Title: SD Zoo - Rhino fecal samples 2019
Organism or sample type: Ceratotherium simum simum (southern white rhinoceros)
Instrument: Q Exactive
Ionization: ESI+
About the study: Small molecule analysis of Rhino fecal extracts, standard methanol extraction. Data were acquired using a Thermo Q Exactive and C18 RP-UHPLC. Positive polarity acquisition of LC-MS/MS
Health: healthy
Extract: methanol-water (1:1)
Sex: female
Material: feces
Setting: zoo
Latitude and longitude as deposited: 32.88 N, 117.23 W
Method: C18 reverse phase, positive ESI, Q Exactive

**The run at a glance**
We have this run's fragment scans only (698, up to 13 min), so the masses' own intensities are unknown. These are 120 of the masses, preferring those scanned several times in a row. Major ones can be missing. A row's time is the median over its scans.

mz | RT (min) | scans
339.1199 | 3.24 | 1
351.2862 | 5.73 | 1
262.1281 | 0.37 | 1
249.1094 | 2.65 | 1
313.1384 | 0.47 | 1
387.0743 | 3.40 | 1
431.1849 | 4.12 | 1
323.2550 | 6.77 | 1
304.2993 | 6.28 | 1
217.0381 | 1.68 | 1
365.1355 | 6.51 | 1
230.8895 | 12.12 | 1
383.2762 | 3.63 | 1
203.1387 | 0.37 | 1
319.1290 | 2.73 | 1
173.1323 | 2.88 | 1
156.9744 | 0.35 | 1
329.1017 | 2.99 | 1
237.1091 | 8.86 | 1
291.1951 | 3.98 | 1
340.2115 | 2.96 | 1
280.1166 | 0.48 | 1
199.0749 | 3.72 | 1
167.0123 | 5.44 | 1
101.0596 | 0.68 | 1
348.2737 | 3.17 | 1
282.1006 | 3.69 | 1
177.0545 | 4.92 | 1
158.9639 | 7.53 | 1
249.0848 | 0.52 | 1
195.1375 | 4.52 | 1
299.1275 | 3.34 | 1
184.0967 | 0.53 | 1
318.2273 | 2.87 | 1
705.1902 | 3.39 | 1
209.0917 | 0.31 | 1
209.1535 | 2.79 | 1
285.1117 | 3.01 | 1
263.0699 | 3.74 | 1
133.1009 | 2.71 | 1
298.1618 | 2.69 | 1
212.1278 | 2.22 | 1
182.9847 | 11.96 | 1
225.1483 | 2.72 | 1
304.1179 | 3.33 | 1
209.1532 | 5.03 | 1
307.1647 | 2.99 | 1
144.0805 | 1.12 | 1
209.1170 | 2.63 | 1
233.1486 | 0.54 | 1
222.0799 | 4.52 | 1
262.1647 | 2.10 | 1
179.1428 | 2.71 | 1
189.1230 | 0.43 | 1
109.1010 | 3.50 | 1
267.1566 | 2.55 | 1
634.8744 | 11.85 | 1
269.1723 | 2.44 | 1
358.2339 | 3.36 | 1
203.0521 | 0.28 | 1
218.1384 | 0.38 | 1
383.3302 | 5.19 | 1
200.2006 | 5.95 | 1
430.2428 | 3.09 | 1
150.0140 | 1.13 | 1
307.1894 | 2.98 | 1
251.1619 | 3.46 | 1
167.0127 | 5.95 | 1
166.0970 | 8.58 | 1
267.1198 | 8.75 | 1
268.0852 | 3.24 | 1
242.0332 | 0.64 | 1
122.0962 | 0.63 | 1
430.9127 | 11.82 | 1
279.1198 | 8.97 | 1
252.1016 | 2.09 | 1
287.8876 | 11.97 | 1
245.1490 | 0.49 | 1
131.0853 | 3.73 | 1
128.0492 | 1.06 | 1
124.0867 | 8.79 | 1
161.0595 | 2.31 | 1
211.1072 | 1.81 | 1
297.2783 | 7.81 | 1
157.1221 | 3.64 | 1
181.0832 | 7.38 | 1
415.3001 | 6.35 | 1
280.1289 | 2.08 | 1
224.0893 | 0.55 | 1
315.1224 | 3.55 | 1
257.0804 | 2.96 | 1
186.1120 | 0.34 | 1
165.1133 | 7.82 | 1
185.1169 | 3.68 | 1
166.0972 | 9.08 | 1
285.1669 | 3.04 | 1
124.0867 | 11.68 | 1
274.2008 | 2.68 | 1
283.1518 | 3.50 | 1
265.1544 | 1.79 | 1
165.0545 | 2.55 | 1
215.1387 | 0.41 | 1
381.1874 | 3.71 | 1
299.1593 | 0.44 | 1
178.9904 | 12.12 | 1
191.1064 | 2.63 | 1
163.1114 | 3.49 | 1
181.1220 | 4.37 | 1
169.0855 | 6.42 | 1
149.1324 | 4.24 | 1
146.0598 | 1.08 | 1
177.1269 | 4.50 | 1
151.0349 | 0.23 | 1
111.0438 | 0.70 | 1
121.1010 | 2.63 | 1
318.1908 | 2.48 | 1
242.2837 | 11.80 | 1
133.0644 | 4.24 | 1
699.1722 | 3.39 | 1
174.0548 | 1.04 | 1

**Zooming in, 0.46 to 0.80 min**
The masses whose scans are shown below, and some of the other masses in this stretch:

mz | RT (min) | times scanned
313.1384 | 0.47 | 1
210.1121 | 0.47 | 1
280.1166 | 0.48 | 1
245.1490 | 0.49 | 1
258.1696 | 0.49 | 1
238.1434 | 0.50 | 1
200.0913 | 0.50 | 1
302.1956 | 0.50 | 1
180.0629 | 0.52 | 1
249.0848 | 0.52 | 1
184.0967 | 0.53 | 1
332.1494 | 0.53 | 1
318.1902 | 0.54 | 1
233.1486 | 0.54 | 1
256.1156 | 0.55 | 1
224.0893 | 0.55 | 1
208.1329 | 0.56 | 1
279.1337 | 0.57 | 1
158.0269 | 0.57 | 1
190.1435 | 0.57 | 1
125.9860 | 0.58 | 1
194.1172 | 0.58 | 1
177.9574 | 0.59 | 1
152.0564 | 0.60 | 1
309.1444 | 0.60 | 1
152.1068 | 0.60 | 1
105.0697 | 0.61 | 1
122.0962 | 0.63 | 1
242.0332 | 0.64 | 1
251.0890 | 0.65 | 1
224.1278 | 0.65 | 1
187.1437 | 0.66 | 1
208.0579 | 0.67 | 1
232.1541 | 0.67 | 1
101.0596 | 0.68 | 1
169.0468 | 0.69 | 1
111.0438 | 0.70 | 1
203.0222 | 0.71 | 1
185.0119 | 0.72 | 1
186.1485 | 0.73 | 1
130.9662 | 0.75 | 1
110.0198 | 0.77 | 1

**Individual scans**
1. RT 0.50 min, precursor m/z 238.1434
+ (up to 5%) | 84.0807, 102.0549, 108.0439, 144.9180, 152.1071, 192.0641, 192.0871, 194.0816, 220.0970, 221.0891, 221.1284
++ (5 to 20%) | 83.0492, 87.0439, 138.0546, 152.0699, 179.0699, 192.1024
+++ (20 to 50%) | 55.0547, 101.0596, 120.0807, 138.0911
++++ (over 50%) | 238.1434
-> Ion C13H20NO3+, likely [M+H]+ of C13H19NO3; structure open.
Peak formulas, by exact mass: m/z 55.0547 C4H7+; m/z 83.0492 C5H7O+; m/z 84.0807 C5H10N+; m/z 87.0439 C4H7O2+; m/z 101.0596 C5H9O2+; m/z 102.0549 C4H8NO2+; m/z 108.0439 C6H6NO+; m/z 120.0807 C8H10N+; m/z 138.0546 C7H8NO2+; m/z 138.0911 C8H12NO+; m/z 152.0699 C8H10NO2+ (C5H10O lost); m/z 152.1071 C9H14NO+ (C4H6O2 lost); m/z 179.0699 C10H11O3+ (C3H9N lost); m/z 192.1024 C11H14NO2+ (C2H6O lost); m/z 194.0816 C10H12NO3+ (C3H8 lost); m/z 238.1434 C13H20NO3+ (precursor)
Candidates for C13H19NO3 [M+H]+, with the chance of each: 0.38 7-Angelylretronecine, CC=C(C)C(=O)OC1CCN2CC=C(CO)C12; 0.07 CC=C(C)C(=O)OCC1=CCN2CCC(O)C12; 0.06 CC=C(C)C(=O)OCC1=CCN2CC(O)CC12; 0.05 CC=C(C)C(=O)OC1CC2C(CO)=CCN2C1; 0.44 not listed

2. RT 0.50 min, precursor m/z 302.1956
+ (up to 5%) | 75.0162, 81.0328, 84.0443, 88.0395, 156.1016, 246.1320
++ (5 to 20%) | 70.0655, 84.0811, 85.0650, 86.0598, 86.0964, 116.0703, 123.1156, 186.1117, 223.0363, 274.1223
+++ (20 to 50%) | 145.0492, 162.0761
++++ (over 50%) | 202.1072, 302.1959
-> [M+H]+ of C15H27NO5, probably CC1(C)CC(O)CC(C)(C)N1CCOC(=O)CCC(=O)O.
Peak formulas, by exact mass: m/z 70.0655 C4H8N+; m/z 81.0328 C5H5O+; m/z 84.0443 C4H6NO+; m/z 84.0811 C5H10N+ tetrahydropyridinium (piperidine type); m/z 85.0650 C5H9O+; m/z 86.0598 C4H8NO+; m/z 86.0964 C5H12N+; m/z 88.0395 C3H6NO2+; m/z 116.0703 C5H10NO2+; m/z 145.0492 C6H9O4+; m/z 156.1016 C8H14NO2+; m/z 162.0761 C6H12NO4+; m/z 186.1117 C9H16NO3+; m/z 202.1072 C9H16NO4+; m/z 302.1959 C15H28NO5+ (precursor)
Candidates for C15H27NO5 [M+H]+, with the chance of each: 0.71 CC1(C)CC(O)CC(C)(C)N1CCOC(=O)CCC(=O)O; 0.29 not listed

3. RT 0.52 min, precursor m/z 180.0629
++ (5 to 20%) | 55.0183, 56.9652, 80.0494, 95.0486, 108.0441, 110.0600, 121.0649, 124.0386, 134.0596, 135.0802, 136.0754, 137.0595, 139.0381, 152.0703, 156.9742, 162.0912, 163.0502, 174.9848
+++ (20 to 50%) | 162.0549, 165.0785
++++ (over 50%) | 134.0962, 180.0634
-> The ion is C7H11NNaO3+. Another ion of the same compound would help confirm this.

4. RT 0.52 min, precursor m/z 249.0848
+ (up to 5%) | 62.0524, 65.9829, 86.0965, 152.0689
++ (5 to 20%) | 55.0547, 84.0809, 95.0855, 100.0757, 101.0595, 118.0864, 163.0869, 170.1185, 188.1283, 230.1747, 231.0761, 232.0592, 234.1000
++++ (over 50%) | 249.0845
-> The ion is C10H14N2NaO4+. Another ion of the same compound would help confirm this.

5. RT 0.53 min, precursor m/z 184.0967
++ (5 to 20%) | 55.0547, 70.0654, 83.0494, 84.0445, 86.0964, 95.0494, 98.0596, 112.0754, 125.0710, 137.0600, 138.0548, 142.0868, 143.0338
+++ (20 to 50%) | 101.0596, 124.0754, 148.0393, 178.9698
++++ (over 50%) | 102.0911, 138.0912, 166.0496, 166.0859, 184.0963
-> The ion is C9H14NO3+.
Peak formulas, by exact mass: m/z 55.0547 C4H7+; m/z 70.0654 C4H8N+; m/z 83.0494 C5H7O+; m/z 84.0445 C4H6NO+; m/z 86.0964 C5H12N+ (C4H2O3 lost); m/z 95.0494 C6H7O+ (C3H7NO2 lost); m/z 98.0596 C5H8NO+ (C4H6O2 lost); m/z 101.0596 C5H9O2+ (C4H5NO lost); m/z 102.0911 C5H12NO+ (C4H2O2 lost); m/z 112.0754 C6H10NO+ (C3H4O2 lost); m/z 124.0754 C7H10NO+ (C2H4O2 lost); m/z 137.0600 C8H9O2+ (CH5NO lost); m/z 138.0548 C7H8NO2+ (C2H6O lost); m/z 138.0912 C8H12NO+ (CH2O2 lost); m/z 142.0868 C7H12NO2+ (C2H2O lost); m/z 166.0859 C9H12NO2+ (H2O lost); m/z 184.0963 C9H14NO3+ (precursor)

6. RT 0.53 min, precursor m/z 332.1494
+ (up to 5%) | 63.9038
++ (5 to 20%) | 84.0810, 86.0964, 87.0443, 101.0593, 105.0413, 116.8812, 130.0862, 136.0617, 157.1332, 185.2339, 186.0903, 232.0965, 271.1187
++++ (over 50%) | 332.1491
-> Ion formula probably C18H22NO5+. A better scan would help confirm this.
Peak formulas, by exact mass: m/z 84.0810 C5H10N+; m/z 86.0964 C5H12N+; m/z 87.0443 C4H7O2+; m/z 101.0593 C5H9O2+; m/z 130.0862 C6H12NO2+; m/z 186.0903 C12H12NO+; m/z 232.0965 C13H14NO3+; m/z 332.1491 C18H22NO5+ (precursor)

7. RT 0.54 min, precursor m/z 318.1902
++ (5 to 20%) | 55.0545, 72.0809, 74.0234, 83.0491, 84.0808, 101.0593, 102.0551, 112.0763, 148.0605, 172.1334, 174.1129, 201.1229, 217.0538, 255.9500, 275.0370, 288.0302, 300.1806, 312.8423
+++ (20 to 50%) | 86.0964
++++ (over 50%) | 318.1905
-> Ion formula probably C15H28NO6+. A better scan would help confirm this.
Peak formulas, by exact mass: m/z 55.0545 C4H7+; m/z 72.0809 C4H10N+; m/z 74.0234 C2H4NO2+; m/z 83.0491 C5H7O+; m/z 84.0808 C5H10N+; m/z 86.0964 C5H12N+; m/z 101.0593 C5H9O2+; m/z 102.0551 C4H8NO2+; m/z 112.0763 C6H10NO+; m/z 148.0605 C5H10NO4+; m/z 172.1334 C9H18NO2+; m/z 174.1129 C8H16NO3+; m/z 300.1806 C15H26NO5+ (H2O lost); m/z 318.1905 C15H28NO6+ (precursor)
Candidates for C15H27NO6 [M+H]+, with the chance of each: 0.17 CC(C)C(O)(C(=O)OCC1CC[N+]2([O-])CCC(O)C12)C(C)O; 0.11 CC(C)C(O)(C(=O)OC1CC[N+]2([O-])CCC(CO)C12)C(C)O; 0.72 not listed

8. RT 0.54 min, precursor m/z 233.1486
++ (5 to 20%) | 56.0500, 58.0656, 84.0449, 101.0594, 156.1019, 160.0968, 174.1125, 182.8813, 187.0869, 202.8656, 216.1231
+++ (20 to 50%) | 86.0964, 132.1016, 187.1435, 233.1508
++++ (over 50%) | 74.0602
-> Ion C10H21N2O4+, likely [M+H]+ of C10H20N2O4; structure open. Likely class: Carboxylic acids and derivatives.
Peak formulas, by exact mass: m/z 56.0500 C3H6N+; m/z 58.0656 C3H8N+; m/z 74.0602 C3H8NO+; m/z 84.0449 C4H6NO+; m/z 86.0964 C5H12N+; m/z 101.0594 C5H9O2+; m/z 132.1016 C6H14NO2+; m/z 156.1019 C8H14NO2+ (C2H7NO2 lost); m/z 160.0968 C7H14NO3+ (C3H7NO lost); m/z 174.1125 C8H16NO3+ (C2H5NO lost); m/z 187.1435 C9H19N2O2+ (CH2O2 lost); m/z 216.1231 C10H18NO4+ (NH3 lost); m/z 233.1508 C10H21N2O4+ (precursor)

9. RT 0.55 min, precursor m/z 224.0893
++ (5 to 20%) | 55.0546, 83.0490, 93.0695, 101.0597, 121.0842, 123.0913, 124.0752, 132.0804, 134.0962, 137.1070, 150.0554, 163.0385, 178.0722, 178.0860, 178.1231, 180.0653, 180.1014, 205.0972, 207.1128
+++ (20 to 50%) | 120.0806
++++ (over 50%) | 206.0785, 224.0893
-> Candidate ion formulas, none certain: C9H15NNaO4+, score 0.11. Neutral losses: H2O to 206.0785. Fragments with one fitting formula: 124.0752 C7H10NO+, 101.0597 C5H9O2+, 93.0695 C7H9+, 83.0490 C5H7O+, 55.0546 C4H7+.

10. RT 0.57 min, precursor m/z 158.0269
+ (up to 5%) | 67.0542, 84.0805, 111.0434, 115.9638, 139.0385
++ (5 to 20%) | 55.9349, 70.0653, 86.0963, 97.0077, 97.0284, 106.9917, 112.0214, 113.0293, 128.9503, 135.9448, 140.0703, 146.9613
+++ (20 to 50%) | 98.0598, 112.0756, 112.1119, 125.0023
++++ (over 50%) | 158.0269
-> Ion formula probably C6H8NO2S+. This spectrum alone may not be enough to confirm it.

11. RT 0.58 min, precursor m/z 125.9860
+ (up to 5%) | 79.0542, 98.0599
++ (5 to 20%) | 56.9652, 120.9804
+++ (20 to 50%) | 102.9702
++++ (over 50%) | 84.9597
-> Reads as calcium adduct ion (CaC3H4NO2+).

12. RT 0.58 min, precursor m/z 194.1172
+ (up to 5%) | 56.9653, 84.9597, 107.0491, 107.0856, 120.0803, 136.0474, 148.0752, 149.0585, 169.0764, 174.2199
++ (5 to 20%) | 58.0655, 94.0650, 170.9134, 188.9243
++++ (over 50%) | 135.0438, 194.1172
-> [M]+ of C11H16NO2; best candidate, uncertain: (4-carboxyphenyl)methyl-trimethylazanium, C[N+](C)(C)Cc1ccc(C(=O)O)cc1.
Peak formulas, by exact mass: m/z 58.0655 C3H8N+; m/z 94.0650 C6H8N+; m/z 107.0491 C7H7O+ (C4H9NO lost); m/z 135.0438 C8H7O2+ (C3H9N lost); m/z 148.0752 C9H10NO+ (C2H6O lost); m/z 194.1172 C11H16NO2+ (precursor)
Candidates for C11H16NO2 [M]+, with the chance of each: 0.66 (4-carboxyphenyl)methyl-trimethylazanium, C[N+](C)(C)Cc1ccc(C(=O)O)cc1; 0.03 (3-carboxyphenyl)methyl-trimethylazanium, C[N+](C)(C)Cc1cccc(C(=O)O)c1; 0.31 not listed

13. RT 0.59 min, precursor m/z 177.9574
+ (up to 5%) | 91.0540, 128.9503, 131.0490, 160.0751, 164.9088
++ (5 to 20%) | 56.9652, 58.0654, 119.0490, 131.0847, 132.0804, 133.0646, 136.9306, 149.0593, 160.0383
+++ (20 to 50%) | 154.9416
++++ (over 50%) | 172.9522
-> Likely inorganic or metal-containing ion.

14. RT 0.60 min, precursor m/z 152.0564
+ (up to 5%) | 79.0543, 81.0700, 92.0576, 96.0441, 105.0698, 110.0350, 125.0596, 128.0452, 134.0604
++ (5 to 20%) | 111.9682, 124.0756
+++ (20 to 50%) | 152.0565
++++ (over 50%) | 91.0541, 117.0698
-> The ion is C5H6N5O+. Much of the strong signal is not assigned to this ion.

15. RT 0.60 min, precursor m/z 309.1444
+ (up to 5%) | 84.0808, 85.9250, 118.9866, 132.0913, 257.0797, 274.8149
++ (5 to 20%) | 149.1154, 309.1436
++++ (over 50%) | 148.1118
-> [M+H]+ of C15H20N2O5; best candidate, uncertain: Iprofenin, CC(C)c1ccc(NC(=O)CN(CC(=O)O)CC(=O)O)cc1. Likely class: Carboxylic acids and derivatives.
Peak formulas, by exact mass: m/z 148.1118 C10H14N+; m/z 309.1436 C15H21N2O5+ (precursor)
Candidates for C15H20N2O5 [M+H]+, with the chance of each: 0.51 Iprofenin, CC(C)c1ccc(NC(=O)CN(CC(=O)O)CC(=O)O)cc1; 0.49 not listed

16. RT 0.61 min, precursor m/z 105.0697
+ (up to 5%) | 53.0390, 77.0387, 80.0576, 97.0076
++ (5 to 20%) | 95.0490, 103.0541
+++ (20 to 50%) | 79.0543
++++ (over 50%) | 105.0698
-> The ion is C8H9+.

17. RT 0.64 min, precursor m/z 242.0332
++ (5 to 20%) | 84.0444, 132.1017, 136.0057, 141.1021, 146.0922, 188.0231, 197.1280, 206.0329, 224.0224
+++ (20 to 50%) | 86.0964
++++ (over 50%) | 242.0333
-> Neutral losses: H2O to 224.0224. Fragments with one fitting formula: 86.0964 C5H12N+, 84.0444 C4H6NO+. Commonly read as 86.0964 (leucine or isoleucine immonium), 84.0444 (glutamate or glutamine fragment), though other structures fit.

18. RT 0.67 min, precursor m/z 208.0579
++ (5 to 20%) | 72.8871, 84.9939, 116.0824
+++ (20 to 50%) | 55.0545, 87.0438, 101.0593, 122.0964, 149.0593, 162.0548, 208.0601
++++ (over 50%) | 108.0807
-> Ion formula probably C10H10NO4+.
Peak formulas, by exact mass: m/z 55.0545 C4H7+; m/z 87.0438 C4H7O2+; m/z 108.0807 C7H10N+ (C3O4 lost); m/z 149.0593 C9H9O2+ (CHNO2 lost); m/z 162.0548 C9H8NO2+ (CH2O2 lost); m/z 208.0601 C10H10NO4+ (precursor)

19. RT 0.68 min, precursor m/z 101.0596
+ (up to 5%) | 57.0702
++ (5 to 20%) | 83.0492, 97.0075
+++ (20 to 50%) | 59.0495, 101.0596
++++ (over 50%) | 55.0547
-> Tentatively 5-valerolactone, O=C1CCCCO1 or a related isomer (C5H8O2, [M+H]+).
Peak formulas, by exact mass: m/z 55.0547 C4H7+ (CH2O2 lost); m/z 57.0702 C4H9+ (CO2 lost); m/z 59.0495 C3H7O+ (C2H2O lost); m/z 83.0492 C5H7O+ (H2O lost); m/z 101.0596 C5H9O2+ (precursor)
Candidates for C5H8O2 [M+H]+, with the chance of each: 0.32 5-valerolactone, O=C1CCCCO1; 0.05 Gamma-Valerolactone, CC1CCC(=O)O1; 0.63 not listed

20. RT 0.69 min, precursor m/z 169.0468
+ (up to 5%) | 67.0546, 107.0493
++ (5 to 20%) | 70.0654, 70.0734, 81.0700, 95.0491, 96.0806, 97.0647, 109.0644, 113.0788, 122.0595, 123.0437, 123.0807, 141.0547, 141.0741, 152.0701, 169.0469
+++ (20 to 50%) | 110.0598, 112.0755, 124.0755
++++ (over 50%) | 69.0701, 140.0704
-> Fragments with one fitting formula: 97.0647 C6H9O+, 69.0701 C5H9+.

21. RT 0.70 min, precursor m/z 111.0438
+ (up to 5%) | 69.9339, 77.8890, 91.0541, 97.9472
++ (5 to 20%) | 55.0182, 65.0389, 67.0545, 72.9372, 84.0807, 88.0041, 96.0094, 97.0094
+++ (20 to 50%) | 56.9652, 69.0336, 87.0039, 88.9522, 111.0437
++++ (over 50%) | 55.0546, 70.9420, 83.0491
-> The ion is C6H7O2+.

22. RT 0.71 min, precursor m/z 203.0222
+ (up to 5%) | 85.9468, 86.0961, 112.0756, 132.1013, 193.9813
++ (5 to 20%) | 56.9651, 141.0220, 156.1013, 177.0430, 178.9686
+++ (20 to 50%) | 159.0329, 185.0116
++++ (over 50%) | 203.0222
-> Reads as calcium adduct ion (CaC6H11O5+).

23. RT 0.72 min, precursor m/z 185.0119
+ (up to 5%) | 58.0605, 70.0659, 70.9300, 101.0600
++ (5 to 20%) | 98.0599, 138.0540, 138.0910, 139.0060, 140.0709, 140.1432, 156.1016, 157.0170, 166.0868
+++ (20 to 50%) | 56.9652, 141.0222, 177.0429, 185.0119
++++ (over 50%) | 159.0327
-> Reads as calcium adduct ion (CaC6H9O4+).

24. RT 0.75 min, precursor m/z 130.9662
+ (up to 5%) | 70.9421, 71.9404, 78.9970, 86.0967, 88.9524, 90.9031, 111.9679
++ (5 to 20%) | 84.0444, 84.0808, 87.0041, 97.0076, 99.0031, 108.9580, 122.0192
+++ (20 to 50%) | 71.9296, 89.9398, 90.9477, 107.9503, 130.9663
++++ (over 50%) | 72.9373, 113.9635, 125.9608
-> Likely inorganic or metal-containing ion.

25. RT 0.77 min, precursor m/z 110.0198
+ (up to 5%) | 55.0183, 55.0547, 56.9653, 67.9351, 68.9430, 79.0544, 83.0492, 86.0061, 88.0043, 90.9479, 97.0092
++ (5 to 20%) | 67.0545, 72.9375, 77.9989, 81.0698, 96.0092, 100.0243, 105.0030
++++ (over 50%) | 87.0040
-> Likely inorganic or metal-containing ion.

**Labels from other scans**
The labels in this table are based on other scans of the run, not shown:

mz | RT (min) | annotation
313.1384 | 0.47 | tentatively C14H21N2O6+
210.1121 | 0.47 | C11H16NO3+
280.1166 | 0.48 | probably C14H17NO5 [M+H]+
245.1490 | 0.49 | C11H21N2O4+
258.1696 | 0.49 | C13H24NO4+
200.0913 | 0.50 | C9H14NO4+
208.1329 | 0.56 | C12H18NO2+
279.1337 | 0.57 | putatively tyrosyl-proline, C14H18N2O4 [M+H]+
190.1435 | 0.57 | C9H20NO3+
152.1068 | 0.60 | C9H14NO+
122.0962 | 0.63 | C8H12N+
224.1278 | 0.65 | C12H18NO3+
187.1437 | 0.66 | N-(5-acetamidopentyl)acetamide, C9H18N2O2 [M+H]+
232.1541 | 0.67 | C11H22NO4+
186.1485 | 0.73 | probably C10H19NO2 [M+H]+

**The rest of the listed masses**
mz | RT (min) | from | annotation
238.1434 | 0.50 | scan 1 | probably C13H19NO3 [M+H]+
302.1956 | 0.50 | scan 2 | likely CC1(C)CC(O)CC(C)(C)N1CCOC(=O)CCC(=O)O, C15H27NO5 [M+H]+, usually a lab contaminant
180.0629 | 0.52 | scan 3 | probably C7H11NNaO3+
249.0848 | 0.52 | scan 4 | probably C10H14N2NaO4+
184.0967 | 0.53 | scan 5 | C9H14NO3+
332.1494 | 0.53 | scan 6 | tentatively C18H22NO5+
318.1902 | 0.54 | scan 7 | tentatively C15H28NO6+
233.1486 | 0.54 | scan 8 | probably C10H20N2O4 [M+H]+
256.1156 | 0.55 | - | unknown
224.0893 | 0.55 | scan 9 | unknown
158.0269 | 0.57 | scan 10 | tentatively C6H8NO2S+
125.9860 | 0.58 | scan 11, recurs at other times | probably a calcium adduct ion (perhaps background, or a peak's tail)
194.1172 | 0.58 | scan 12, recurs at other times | tentatively (4-carboxyphenyl)methyl-trimethylazanium, C11H16NO2 [M]+, usually a lab contaminant (perhaps background, or a peak's tail)
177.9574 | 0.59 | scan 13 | probably an inorganic or metal-containing ion
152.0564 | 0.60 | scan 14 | probably C5H6N5O+ (the spectrum may be mixed)
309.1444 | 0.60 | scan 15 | tentatively Iprofenin, C15H20N2O5 [M+H]+
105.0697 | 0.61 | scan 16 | probably C8H9+
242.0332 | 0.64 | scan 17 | unknown
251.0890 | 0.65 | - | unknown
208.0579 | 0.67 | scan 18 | tentatively C10H10NO4+
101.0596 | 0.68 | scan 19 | tentatively 5-valerolactone or an isomer, C5H8O2 [M+H]+
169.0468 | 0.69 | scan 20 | unknown
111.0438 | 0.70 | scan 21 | probably C6H7O2+
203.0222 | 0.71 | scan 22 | probably a calcium adduct ion
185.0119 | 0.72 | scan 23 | probably a calcium adduct ion
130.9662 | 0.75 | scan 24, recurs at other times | probably an inorganic or metal-containing ion (perhaps background, or a peak's tail)
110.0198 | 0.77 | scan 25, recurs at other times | probably an inorganic or metal-containing ion (perhaps background, or a peak's tail)